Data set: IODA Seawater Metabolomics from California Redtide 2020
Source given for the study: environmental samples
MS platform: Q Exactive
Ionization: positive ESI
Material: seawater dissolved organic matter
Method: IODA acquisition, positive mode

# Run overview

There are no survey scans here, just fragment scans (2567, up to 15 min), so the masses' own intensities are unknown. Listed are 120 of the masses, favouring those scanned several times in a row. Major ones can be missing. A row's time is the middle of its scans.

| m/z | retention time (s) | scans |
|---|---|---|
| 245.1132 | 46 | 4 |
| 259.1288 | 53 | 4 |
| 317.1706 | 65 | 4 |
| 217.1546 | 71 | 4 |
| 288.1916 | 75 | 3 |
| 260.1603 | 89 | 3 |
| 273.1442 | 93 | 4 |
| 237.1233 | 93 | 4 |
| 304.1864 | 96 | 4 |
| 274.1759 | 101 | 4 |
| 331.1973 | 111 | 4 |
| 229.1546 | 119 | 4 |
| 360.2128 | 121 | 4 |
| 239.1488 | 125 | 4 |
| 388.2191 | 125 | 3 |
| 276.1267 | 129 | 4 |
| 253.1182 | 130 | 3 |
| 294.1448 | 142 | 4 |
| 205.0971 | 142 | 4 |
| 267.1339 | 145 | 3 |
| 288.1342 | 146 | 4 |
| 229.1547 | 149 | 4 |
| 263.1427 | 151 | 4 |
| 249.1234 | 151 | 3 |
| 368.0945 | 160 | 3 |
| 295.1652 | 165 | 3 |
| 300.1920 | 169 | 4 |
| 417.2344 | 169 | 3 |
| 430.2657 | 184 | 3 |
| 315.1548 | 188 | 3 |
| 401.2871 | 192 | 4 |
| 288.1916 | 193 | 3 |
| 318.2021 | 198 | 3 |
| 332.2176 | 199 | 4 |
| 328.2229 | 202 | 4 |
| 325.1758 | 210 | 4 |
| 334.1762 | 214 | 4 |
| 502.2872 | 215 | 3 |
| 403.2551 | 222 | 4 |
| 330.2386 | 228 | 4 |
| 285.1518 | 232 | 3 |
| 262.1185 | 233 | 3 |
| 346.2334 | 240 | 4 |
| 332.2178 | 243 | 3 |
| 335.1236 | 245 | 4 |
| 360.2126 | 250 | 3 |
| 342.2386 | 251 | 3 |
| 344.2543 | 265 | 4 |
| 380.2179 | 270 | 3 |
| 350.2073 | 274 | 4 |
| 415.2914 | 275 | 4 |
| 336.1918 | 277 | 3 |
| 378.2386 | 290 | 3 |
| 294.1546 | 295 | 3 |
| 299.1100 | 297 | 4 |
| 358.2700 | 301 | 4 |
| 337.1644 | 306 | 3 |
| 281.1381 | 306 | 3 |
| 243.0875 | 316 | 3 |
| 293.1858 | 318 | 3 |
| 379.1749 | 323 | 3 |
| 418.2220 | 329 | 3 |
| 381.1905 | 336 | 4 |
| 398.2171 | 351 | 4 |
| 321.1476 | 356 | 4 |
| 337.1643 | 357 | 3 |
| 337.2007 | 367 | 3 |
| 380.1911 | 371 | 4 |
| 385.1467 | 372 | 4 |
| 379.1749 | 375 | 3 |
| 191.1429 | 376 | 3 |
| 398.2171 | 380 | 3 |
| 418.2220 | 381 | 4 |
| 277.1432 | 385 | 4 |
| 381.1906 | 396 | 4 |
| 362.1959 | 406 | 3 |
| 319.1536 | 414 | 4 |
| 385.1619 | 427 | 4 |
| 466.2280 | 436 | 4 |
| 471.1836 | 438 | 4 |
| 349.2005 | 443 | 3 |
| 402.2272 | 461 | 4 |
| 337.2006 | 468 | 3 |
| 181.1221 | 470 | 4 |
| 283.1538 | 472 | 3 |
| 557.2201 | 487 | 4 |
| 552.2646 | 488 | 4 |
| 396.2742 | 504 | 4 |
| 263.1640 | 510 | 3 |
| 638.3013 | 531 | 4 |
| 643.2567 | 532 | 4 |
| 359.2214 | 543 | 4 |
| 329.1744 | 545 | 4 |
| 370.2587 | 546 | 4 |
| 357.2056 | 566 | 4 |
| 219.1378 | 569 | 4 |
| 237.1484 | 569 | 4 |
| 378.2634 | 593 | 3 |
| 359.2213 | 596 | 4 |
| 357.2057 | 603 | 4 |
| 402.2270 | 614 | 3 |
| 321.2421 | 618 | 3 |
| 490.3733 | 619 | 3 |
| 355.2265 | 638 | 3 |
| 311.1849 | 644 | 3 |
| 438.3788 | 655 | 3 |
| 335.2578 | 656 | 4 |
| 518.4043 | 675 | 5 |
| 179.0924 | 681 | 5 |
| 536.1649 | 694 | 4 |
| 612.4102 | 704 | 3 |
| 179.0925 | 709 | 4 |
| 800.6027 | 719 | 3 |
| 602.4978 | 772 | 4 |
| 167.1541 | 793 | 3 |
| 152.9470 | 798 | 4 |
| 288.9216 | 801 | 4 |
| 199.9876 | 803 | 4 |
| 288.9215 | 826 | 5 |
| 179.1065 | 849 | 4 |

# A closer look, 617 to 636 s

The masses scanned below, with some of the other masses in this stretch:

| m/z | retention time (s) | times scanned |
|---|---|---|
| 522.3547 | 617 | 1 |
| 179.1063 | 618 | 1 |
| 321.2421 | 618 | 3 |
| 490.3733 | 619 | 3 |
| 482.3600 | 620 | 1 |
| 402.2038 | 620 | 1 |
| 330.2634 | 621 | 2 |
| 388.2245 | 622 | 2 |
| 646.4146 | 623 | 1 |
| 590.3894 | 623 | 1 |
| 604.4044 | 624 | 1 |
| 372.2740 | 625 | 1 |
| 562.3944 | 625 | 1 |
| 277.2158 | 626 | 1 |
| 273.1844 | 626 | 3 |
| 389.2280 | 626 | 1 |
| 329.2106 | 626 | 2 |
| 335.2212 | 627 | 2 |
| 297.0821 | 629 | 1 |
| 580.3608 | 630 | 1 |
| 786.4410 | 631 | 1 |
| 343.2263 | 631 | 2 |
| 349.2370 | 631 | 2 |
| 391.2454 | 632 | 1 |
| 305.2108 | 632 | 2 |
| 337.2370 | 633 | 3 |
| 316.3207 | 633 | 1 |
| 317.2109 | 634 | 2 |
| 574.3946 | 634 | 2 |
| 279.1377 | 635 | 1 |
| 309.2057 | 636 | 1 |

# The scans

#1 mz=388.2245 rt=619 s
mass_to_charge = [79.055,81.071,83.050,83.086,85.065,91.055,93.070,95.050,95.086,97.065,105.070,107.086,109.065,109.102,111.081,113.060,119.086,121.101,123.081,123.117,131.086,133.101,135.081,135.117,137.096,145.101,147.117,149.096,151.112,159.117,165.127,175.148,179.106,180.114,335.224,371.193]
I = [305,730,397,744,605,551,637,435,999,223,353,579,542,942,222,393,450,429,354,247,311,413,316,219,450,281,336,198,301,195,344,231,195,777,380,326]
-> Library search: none. No confident formula. Small ions: 165.127 C11H17O+, 159.117 C12H15+, 151.112 C10H15O+, 149.096 C10H13O+, 147.117 C11H15+, 137.096 C9H13O+, 135.117 C10H15+, 123.117 C9H15+, 123.081 C8H11O+, 119.086 C9H11+, 113.060 C6H9O2+, 111.081 C7H11O+, 109.102 C8H13+, 109.065 C7H9O+, 107.086 C8H11+, 105.070 C8H9+, 97.065 C6H9O+, 95.086 C7H11+, 95.050 C6H7O+, 93.070 C7H9+, 91.055 C7H7+, 85.065 C5H9O+, 83.086 C6H11+, 79.055 C6H7+. Often a marker: 91.055 (benzyl or tropylium); isomers are possible.

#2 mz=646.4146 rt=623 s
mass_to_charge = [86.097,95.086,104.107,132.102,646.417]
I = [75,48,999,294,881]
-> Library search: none. Formula candidates: C33H60NO11+, score 0.35. Small ions: 132.102 C6H14NO2+, 104.107 C5H14NO+, 86.097 C5H12N+. Often a marker: 104.107 (choline); isomers are possible.

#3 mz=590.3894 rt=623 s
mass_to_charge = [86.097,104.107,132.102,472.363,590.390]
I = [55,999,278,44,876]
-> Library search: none. Formula candidates: C30H56NO10+, score 0.83. Under C30H56NO10+: fragments: 472.363 C26H50NO6+, 132.102 C6H14NO2+, 104.107 C5H14NO+, 86.097 C5H12N+.

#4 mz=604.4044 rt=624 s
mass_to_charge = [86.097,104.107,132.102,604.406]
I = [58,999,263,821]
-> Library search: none. Formula candidates: C31H58NO10+, score 0.58. Small ions: 132.102 C6H14NO2+, 104.107 C5H14NO+. Often a marker: 104.107 (choline); isomers are possible.

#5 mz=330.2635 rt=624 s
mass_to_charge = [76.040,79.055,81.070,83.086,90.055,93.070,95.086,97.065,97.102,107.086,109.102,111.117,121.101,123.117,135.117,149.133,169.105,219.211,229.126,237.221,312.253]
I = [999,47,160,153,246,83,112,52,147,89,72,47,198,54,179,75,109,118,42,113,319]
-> Level 2: 3-hydroxyhexadecanoyl glycine | C18H35NO4 | [M+H]+ | CCCCCCCCCCCCCC(O)CC(=O)NCC(=O)O Branching and double-bond position are not determined by this spectrum.
Peak formulas, by exact mass:
76.040: C2H6NO2+
79.055: C6H7+
81.070: C6H9+
83.086: C6H11+
93.070: C7H9+
95.086: C7H11+
97.065: C6H9O+
97.102: C7H13+
107.086: C8H11+
109.102: C8H13+
111.117: C8H15+
123.117: C9H15+
135.117: C10H15+
149.133: C11H17+
219.211: C16H27+
237.221: C16H29O+
312.253: C18H34NO3+

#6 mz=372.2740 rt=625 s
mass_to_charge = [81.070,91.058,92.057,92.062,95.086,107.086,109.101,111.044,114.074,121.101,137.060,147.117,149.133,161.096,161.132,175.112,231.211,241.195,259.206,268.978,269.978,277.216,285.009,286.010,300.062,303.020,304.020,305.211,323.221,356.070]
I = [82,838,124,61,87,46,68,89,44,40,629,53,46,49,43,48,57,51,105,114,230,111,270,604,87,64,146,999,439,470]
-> C20H38NO5+; most likely C20H34O5 as [M+NH4]+. No structure assigned. Much of the strong signal is not assigned to this ion.

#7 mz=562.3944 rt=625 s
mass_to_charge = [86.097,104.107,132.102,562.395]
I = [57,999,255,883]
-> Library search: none. Formula candidates: C29H56NO9+, score 0.82. Small ions: 132.102 C6H14NO2+, 104.107 C5H14NO+, 86.097 C5H12N+. Often a marker: 104.107 (choline); isomers are possible.

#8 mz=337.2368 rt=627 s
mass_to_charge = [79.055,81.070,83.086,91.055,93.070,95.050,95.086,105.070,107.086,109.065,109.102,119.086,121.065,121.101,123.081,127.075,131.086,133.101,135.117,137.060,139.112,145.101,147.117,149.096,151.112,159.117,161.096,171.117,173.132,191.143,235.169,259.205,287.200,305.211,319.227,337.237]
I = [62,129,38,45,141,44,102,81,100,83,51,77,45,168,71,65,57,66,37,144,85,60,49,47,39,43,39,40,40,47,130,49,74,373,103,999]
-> Composition C20H33O4+; not identified further. Confidence 1.00.
Peak formulas, by exact mass:
79.055: C6H7+
81.070: C6H9+
83.086: C6H11+
91.055: C7H7+
93.070: C7H9+
95.050: C6H7O+
95.086: C7H11+
105.070: C8H9+
107.086: C8H11+
109.065: C7H9O+
109.102: C8H13+
119.086: C9H11+
121.065: C8H9O+
123.081: C8H11O+
127.075: C7H11O2+
135.117: C10H15+
137.060: C8H9O2+
139.112: C9H15O+
147.117: C11H15+
149.096: C10H13O+
151.112: C10H15O+
159.117: C12H15+
161.096: C11H13O+
171.117: C13H15+
173.132: C13H17+
191.143: C13H19O+
235.169: C15H23O2+
259.205: C18H27O+
287.200: C19H27O2+
305.211: C19H29O3+
319.227: C20H31O3+
337.237: C20H33O4+ precursor

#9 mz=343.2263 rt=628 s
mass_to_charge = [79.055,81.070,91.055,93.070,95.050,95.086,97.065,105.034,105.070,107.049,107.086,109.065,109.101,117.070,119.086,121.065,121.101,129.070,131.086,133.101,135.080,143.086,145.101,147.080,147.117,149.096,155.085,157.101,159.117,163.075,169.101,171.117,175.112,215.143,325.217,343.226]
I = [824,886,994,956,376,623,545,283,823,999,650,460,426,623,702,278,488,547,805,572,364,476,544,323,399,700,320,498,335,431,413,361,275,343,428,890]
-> Composition C22H31O3+; not identified further. Confidence 1.00.
Peak formulas, by exact mass:
79.055: C6H7+
81.070: C6H9+
91.055: C7H7+
93.070: C7H9+
95.050: C6H7O+
95.086: C7H11+
97.065: C6H9O+
105.034: C7H5O+
105.070: C8H9+
107.049: C7H7O+
107.086: C8H11+
109.065: C7H9O+
109.101: C8H13+
117.070: C9H9+
119.086: C9H11+
121.065: C8H9O+
129.070: C10H9+
143.086: C11H11+
147.080: C10H11O+
147.117: C11H15+
149.096: C10H13O+
155.085: C12H11+
157.101: C12H13+
159.117: C12H15+
163.075: C10H11O2+
169.101: C13H13+
171.117: C13H15+
175.112: C12H15O+
215.143: C15H19O+
325.217: C22H29O2+
343.226: C22H31O3+ precursor

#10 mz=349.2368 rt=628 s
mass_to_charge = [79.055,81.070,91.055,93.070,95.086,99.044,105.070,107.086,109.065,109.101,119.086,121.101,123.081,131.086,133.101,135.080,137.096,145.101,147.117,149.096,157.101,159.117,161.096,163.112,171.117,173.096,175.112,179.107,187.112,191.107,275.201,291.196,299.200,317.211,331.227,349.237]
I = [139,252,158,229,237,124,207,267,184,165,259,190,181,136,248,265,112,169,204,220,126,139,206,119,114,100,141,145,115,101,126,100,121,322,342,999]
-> Composition C21H33O4+; not identified further. Confidence 1.00.
Peak formulas, by exact mass:
79.055: C6H7+
81.070: C6H9+
91.055: C7H7+
93.070: C7H9+
95.086: C7H11+
99.044: C5H7O2+
105.070: C8H9+
107.086: C8H11+
109.065: C7H9O+
109.101: C8H13+
119.086: C9H11+
123.081: C8H11O+
137.096: C9H13O+
147.117: C11H15+
149.096: C10H13O+
157.101: C12H13+
159.117: C12H15+
161.096: C11H13O+
163.112: C11H15O+
171.117: C13H15+
173.096: C12H13O+
175.112: C12H15O+
179.107: C11H15O2+
187.112: C13H15O+
191.107: C12H15O2+
275.201: C18H27O2+
291.196: C18H27O3+
299.200: C20H27O2+
317.211: C20H29O3+
331.227: C21H31O3+
349.237: C21H33O4+ precursor

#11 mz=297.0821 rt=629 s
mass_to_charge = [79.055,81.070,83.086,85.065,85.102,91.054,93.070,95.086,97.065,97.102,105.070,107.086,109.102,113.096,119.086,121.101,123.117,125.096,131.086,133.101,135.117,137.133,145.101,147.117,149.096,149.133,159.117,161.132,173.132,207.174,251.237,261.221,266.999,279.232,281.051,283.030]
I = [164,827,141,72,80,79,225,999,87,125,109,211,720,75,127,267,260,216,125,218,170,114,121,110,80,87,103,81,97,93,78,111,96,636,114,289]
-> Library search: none. No confident formula. Small ions: 97.065 C6H9O+, 95.086 C7H11+, 93.070 C7H9+, 91.054 C7H7+, 85.102 C6H13+, 85.065 C5H9O+, 83.086 C6H11+, 81.070 C6H9+, 79.055 C6H7+.

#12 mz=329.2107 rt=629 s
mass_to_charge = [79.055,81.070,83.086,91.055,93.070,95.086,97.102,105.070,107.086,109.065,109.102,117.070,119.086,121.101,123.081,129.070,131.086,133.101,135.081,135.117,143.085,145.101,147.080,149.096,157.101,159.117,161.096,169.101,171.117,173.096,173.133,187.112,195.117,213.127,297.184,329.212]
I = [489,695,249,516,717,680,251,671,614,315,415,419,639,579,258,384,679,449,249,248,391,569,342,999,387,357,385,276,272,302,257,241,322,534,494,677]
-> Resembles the [M+H]+ spectrum of 4-Androsten-11beta-ol-3,17-dione (CC12CC(O)C3C(CCC4=CC(=O)CCC43C)C1CCC2=O, m/z 303.1955); the precursor differs by +C2H2. (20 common, 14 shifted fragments) Likely C21H28O3, observed as [M+H]+. The link is tentative.
Peak formulas, by exact mass:
79.055: C6H7+
81.070: C6H9+
91.055: C7H7+
93.070: C7H9+
95.086: C7H11+
105.070: C8H9+
107.086: C8H11+
109.065: C7H9O+
109.102: C8H13+
117.070: C9H9+
119.086: C9H11+
123.081: C8H11O+
129.070: C10H9+
135.117: C10H15+
143.085: C11H11+
147.080: C10H11O+
149.096: C10H13O+
157.101: C12H13+
159.117: C12H15+
161.096: C11H13O+
169.101: C13H13+
171.117: C13H15+
173.096: C12H13O+
173.133: C13H17+
187.112: C13H15O+
195.117: C15H15+
329.212: C21H29O3+ precursor

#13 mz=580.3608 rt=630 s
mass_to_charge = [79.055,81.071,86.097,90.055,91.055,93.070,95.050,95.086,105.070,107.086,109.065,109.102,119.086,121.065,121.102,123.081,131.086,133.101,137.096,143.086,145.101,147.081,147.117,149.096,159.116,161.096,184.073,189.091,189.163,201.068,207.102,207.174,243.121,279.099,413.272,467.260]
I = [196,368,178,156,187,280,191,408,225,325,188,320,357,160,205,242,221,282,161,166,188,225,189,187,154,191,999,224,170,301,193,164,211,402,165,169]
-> Ion formula probably C28H55NO9P+. This spectrum alone may not be enough to confirm it. Confidence 0.65.
Peak formulas, by exact mass:
79.055: C6H7+
81.071: C6H9+
86.097: C5H12N+
90.055: C3H8NO2+
91.055: C7H7+
93.070: C7H9+
95.050: C6H7O+
95.086: C7H11+
105.070: C8H9+
107.086: C8H11+
109.065: C7H9O+
109.102: C8H13+
119.086: C9H11+
121.065: C8H9O+
123.081: C8H11O+
137.096: C9H13O+
143.086: C11H11+
147.081: C10H11O+
147.117: C11H15+
149.096: C10H13O+
159.116: C12H15+
161.096: C11H13O+
184.073: C5H15NO4P+
189.091: C12H13O2+
189.163: C14H21+
201.068: C9H14O3P+
207.102: C12H15O3+
207.174: C14H23O+
279.099: C11H20O6P+

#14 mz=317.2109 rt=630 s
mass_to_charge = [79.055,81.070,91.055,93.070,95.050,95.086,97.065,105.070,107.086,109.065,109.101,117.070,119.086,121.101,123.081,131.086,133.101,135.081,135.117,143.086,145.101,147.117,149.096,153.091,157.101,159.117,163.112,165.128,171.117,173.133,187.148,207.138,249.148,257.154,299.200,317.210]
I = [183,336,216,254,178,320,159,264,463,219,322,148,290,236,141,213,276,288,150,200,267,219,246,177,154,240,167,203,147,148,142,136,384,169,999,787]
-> Composition C20H29O3+; not identified further. Confidence 1.00.
Peak formulas, by exact mass:
79.055: C6H7+
81.070: C6H9+
91.055: C7H7+
93.070: C7H9+
95.050: C6H7O+
95.086: C7H11+
97.065: C6H9O+
105.070: C8H9+
107.086: C8H11+
109.065: C7H9O+
109.101: C8H13+
117.070: C9H9+
119.086: C9H11+
123.081: C8H11O+
135.117: C10H15+
143.086: C11H11+
147.117: C11H15+
149.096: C10H13O+
153.091: C9H13O2+
157.101: C12H13+
159.117: C12H15+
163.112: C11H15O+
165.128: C11H17O+
171.117: C13H15+
173.133: C13H17+
187.148: C14H19+
207.138: C13H19O2+
249.148: C15H21O3+
257.154: C17H21O2+
299.200: C20H27O2+
317.210: C20H29O3+ precursor

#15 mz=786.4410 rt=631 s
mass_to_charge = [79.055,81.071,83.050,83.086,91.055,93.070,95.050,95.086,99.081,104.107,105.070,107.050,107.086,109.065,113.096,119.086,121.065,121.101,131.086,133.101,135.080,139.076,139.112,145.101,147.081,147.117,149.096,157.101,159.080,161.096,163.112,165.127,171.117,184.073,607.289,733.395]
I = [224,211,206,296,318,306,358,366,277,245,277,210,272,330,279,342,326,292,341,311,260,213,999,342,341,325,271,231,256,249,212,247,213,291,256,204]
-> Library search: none. No confident formula. Small ions: 171.117 C13H15+, 165.127 C11H17O+, 163.112 C11H15O+, 159.080 C11H11O+, 157.101 C12H13+, 149.096 C10H13O+, 147.117 C11H15+, 139.112 C9H15O+, 139.076 C8H11O2+, 121.065 C8H9O+, 119.086 C9H11+, 113.096 C7H13O+, 109.065 C7H9O+, 107.086 C8H11+, 107.050 C7H7O+, 105.070 C8H9+, 104.107 C5H14NO+, 99.081 C6H11O+, 95.086 C7H11+, 95.050 C6H7O+, 93.070 C7H9+, 91.055 C7H7+, 83.086 C6H11+. Often a marker: 104.107 (choline), 91.055 (benzyl or tropylium); isomers are possible.

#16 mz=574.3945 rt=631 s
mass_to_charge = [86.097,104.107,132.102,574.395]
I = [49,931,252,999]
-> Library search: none. Formula candidates: C30H56NO9+, score 0.79. Small ions: 132.102 C6H14NO2+, 104.107 C5H14NO+, 86.097 C5H12N+. Often a marker: 104.107 (choline); isomers are possible.

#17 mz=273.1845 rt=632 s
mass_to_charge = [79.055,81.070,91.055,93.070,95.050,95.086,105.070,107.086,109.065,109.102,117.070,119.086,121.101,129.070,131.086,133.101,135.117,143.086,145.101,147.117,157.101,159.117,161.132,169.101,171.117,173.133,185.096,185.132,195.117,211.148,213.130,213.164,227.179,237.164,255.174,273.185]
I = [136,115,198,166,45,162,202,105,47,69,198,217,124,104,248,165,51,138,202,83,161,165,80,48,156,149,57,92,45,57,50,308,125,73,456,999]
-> Composition C18H25O2+; not identified further. Confidence 1.00.
Peak formulas, by exact mass:
79.055: C6H7+
81.070: C6H9+
91.055: C7H7+
93.070: C7H9+
95.050: C6H7O+
95.086: C7H11+
105.070: C8H9+
107.086: C8H11+
109.065: C7H9O+
109.102: C8H13+
117.070: C9H9+
119.086: C9H11+
129.070: C10H9+
135.117: C10H15+
143.086: C11H11+
147.117: C11H15+
157.101: C12H13+
159.117: C12H15+
161.132: C12H17+
169.101: C13H13+
171.117: C13H15+
173.133: C13H17+
185.096: C13H13O+
185.132: C14H17+
195.117: C15H15+
211.148: C16H19+
213.164: C16H21+
227.179: C17H23+
237.164: C18H21+
255.174: C18H23O+
273.185: C18H25O2+ precursor

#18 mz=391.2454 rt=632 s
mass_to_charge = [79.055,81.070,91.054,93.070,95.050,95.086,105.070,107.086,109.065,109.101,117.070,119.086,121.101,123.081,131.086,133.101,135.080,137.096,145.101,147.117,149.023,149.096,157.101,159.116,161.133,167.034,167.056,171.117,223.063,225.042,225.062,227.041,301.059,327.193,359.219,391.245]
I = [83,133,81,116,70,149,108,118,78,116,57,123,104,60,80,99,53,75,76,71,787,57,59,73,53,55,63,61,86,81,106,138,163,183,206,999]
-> Ion formula probably C21H36NaO5+. Confidence 0.83.
Peak formulas, by exact mass:
79.055: C6H7+
81.070: C6H9+
91.054: C7H7+
93.070: C7H9+
95.050: C6H7O+
95.086: C7H11+
105.070: C8H9+
107.086: C8H11+
109.065: C7H9O+
109.101: C8H13+
117.070: C9H9+
119.086: C9H11+
123.081: C8H11O+
137.096: C9H13O+
147.117: C11H15+
149.023: C8H5O3+
149.096: C10H13O+
157.101: C12H13+
159.116: C12H15+
161.133: C12H17+
167.034: C8H7O4+
171.117: C13H15+
359.219: C20H32NaO4+
391.245: C21H36NaO5+ precursor

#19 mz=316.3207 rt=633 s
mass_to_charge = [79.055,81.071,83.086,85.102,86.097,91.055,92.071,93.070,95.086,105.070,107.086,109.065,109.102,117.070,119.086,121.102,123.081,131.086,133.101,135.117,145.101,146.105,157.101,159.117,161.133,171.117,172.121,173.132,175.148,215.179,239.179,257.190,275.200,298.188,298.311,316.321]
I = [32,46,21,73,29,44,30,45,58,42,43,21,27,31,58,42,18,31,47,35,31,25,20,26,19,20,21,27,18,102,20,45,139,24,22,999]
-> Ion formula probably C19H42NO2+. This spectrum alone may not be enough to confirm it.

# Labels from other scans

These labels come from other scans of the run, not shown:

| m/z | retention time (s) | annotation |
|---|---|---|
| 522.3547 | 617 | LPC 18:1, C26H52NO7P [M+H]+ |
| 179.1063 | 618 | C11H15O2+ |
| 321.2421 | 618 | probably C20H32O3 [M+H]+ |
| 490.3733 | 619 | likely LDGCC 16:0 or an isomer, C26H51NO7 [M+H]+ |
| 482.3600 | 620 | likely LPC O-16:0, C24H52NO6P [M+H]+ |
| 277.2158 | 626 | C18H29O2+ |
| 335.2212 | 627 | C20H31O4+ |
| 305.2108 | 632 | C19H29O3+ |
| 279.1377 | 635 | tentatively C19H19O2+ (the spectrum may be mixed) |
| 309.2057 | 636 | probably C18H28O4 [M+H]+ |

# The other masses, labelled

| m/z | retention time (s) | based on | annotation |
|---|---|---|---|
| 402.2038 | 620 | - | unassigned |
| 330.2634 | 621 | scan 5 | putatively 3-hydroxyhexadecanoyl glycine or an isomer, C18H35NO4 [M+H]+ |
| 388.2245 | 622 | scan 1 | unassigned |
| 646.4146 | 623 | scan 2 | unassigned |
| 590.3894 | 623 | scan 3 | unassigned |
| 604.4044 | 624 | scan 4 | unassigned |
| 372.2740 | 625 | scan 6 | probably C20H34O5 [M+NH4]+ (the spectrum may be mixed) |
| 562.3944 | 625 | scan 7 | unassigned |
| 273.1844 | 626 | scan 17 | C18H25O2+ |
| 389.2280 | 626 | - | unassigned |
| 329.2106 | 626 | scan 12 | probably C21H28O3 [M+H]+ |
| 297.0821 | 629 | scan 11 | unassigned |
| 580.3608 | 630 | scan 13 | tentatively C28H55NO9P+ |
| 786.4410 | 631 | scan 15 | unassigned |
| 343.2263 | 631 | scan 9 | C22H31O3+ |
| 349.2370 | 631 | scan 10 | C21H33O4+ |
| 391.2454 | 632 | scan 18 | tentatively C21H36NaO5+ |
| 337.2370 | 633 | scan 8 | C20H33O4+ |
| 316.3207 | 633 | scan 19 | tentatively C19H42NO2+ |
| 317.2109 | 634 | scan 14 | C20H29O3+ |
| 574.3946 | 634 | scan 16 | unassigned |